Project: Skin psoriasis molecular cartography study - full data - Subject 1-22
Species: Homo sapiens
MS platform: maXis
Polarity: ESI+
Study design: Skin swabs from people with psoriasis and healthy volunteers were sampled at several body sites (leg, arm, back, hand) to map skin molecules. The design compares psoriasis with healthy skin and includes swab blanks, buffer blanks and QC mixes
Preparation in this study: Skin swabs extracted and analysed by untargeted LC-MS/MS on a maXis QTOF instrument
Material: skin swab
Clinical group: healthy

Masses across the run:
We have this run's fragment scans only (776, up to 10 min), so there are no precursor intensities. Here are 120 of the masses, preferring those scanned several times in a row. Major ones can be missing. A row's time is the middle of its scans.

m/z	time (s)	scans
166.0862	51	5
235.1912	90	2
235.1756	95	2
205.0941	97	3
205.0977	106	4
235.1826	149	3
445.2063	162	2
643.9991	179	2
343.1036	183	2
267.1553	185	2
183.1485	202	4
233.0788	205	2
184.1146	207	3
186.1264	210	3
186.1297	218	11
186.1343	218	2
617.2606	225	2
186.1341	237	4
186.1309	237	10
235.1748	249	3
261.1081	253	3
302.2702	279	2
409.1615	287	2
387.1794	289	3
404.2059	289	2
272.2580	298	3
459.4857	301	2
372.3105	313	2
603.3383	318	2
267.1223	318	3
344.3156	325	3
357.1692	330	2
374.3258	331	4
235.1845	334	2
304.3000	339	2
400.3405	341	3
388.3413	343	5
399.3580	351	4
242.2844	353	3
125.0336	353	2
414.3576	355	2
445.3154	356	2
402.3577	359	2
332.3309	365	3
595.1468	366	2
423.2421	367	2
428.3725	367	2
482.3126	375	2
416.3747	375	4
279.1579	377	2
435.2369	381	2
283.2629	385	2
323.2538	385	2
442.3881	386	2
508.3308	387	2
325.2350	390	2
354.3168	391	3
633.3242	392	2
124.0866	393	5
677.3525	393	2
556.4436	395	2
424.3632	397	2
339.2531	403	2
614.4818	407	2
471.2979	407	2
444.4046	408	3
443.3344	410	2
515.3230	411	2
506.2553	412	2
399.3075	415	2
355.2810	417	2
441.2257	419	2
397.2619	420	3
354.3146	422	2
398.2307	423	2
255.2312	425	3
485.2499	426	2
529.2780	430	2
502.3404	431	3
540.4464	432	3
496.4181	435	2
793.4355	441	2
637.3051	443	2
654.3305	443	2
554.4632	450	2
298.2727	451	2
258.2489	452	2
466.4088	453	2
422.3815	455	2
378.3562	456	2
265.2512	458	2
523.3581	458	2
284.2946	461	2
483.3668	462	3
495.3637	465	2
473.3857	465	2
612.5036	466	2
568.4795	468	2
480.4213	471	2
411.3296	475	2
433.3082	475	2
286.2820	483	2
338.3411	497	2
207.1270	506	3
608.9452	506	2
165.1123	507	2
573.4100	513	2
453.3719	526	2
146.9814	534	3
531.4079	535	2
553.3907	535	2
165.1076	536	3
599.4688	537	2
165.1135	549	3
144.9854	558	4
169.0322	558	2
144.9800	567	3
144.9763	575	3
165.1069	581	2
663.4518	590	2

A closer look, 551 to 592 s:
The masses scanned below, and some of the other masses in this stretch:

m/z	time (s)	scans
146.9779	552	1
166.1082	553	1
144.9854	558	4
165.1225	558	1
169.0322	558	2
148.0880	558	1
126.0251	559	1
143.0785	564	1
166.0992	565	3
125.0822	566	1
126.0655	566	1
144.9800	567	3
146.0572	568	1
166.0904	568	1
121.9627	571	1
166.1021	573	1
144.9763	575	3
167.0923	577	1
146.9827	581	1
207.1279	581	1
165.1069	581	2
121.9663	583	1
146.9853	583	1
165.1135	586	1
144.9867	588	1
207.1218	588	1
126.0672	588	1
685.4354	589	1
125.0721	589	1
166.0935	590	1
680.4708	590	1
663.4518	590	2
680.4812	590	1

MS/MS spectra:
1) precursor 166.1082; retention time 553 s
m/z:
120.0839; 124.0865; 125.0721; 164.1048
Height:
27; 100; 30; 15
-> Ion C7H12N5+, likely [M+H]+ of C7H11N5; structure open. (p = 0.72).
Assigned peaks: 124.0865 C6H10N3+ (CH2N2 lost)

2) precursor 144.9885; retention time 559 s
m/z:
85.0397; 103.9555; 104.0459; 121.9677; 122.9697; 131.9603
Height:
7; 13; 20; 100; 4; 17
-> Reads as inorganic or metal-containing ion. (p = 0.80)

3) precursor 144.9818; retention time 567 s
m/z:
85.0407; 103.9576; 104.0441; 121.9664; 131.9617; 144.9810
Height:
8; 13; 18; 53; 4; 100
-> Reads as inorganic or metal-containing ion. (p = 0.80)

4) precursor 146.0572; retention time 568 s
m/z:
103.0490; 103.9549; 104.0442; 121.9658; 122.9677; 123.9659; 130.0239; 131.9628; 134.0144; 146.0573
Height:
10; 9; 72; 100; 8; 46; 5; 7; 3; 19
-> Best ion formula, uncertain: C4H8N3O3+.

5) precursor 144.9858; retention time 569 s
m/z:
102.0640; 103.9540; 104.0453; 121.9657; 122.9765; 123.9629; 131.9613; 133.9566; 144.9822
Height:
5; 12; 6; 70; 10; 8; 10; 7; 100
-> Reads as inorganic or metal-containing ion. A better scan would help confirm this. (p = 0.65)

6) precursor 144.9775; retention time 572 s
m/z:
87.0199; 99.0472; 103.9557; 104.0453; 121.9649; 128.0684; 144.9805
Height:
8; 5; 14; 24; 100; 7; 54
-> Reads as inorganic or metal-containing ion. (p = 0.80)

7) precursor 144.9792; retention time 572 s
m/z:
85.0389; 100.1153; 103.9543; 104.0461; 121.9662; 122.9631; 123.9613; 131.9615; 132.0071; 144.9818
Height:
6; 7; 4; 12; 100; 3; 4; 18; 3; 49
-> Reads as inorganic or metal-containing ion. (p = 0.80)

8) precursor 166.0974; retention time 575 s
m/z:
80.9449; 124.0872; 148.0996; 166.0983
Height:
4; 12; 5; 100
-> Ion C8H12N3O+, likely [M+H]+ of C8H11N3O; structure open. (p = 0.71).
Assigned peaks: 166.0983 C8H12N3O+ precursor | 124.0872 C6H10N3+ (C2H2O lost)

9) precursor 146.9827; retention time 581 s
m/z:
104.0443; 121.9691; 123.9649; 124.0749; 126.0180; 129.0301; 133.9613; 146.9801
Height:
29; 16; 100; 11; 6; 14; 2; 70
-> Reads as inorganic or metal-containing ion. (p = 0.80)

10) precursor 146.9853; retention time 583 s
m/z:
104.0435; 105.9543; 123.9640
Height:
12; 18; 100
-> Reads as inorganic or metal-containing ion. A better scan would help confirm this. (p = 0.63)

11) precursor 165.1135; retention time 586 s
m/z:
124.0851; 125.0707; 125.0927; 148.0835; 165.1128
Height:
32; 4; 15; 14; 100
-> Best ion formula, uncertain: C8H13N4+. A better scan would help confirm this.

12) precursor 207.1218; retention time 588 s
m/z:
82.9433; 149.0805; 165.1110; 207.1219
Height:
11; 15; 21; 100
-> Best ion formula, uncertain: C8H16N4NaO+. This ion alone may not settle the call. (p = 0.52).
Assigned peaks: 207.1219 C8H16N4NaO+ precursor | 165.1110 C6H14N4Na+ (C2H2O lost) | 149.0805 C5H10N4Na+ (C3H6O lost)

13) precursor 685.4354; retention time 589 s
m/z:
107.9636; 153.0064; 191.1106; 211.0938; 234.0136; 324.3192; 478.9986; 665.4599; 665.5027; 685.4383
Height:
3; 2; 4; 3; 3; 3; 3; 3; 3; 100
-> Best ion formula, uncertain: C42H63NaO4P+. This ion alone may not settle the call.

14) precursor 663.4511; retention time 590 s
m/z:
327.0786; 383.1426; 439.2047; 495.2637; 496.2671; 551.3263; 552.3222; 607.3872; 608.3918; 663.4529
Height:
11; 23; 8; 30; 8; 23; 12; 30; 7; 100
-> Ion C42H64O4P+, likely [M+H]+ of C42H63O4P; structure open. (p = 0.88). Likely class: Organic phosphoric acids and derivatives.
Candidates for C42H63O4P [M+H]+, with the chance of each: Tris(2,4-di-tert-butylphenyl)phosphate, CC(C)(C)c1ccc(OP(=O)(Oc2ccc(C(C)(C)C)cc2C(C)(C)C)Oc2ccc(C(C)(C)C)cc2C(C)(C)C)c(C(C)(C)C)c1 21% | none of these 79%
Assigned peaks: 663.4529 C42H64O4P+ precursor | 607.3872 C38H56O4P+ (C4H8 lost) | 551.3263 C34H48O4P+ | 495.2637 C30H40O4P+ | 439.2047 C26H32O4P+ | 383.1426 C22H24O4P+

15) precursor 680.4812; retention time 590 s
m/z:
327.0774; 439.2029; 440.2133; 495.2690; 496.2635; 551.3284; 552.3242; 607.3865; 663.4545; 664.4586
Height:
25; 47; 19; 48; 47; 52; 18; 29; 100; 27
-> Appears at about the same time as scan 14, and together they fit one molecule, C42H63O4P, as [M+H]+ there and [M+NH4]+ here. The ion is then C42H67NO4P+.
Assigned peaks: 663.4545 C42H64O4P+ (NH3 lost) | 607.3865 C38H56O4P+ (C4H11N lost) | 552.3242 C33H47NO4P+ | 551.3284 C34H48O4P+ | 496.2635 C29H39NO4P+ | 495.2690 C30H40O4P+ | 440.2133 C26H33O4P+• | 439.2029 C26H32O4P+ | 327.0774 C18H16O4P+

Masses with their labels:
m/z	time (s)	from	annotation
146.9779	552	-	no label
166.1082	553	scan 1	probably C7H11N5 [M+H]+
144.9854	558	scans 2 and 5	probably an inorganic or metal-containing ion
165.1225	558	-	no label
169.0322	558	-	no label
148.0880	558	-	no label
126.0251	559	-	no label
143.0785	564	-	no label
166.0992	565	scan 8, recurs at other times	probably C8H11N3O [M+H]+ (perhaps background, or a peak's tail)
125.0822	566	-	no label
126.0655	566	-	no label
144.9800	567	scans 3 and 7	probably an inorganic or metal-containing ion
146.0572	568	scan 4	tentatively C4H8N3O3+
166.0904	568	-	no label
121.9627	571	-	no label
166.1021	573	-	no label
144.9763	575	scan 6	probably an inorganic or metal-containing ion
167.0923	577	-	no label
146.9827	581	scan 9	probably an inorganic or metal-containing ion
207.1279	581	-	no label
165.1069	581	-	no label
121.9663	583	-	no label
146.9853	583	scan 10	probably an inorganic or metal-containing ion
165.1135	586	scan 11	tentatively C8H13N4+
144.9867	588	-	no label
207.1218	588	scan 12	tentatively C8H16N4NaO+
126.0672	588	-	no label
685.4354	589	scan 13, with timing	probably [M+Na]+ of the molecule that gives 663.4518 (C42H63O4P)
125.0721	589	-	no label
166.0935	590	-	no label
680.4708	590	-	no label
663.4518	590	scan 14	probably C42H63O4P [M+H]+
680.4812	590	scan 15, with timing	probably [M+NH4]+ of the molecule that gives 663.4518 (C42H63O4P)

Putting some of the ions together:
- At 590 s, 3 masses probably come from one molecule, C42H63O4P: 663.4518 [M+H]+, 685.4354 [M+Na]+ and 680.4812 [M+NH4]+.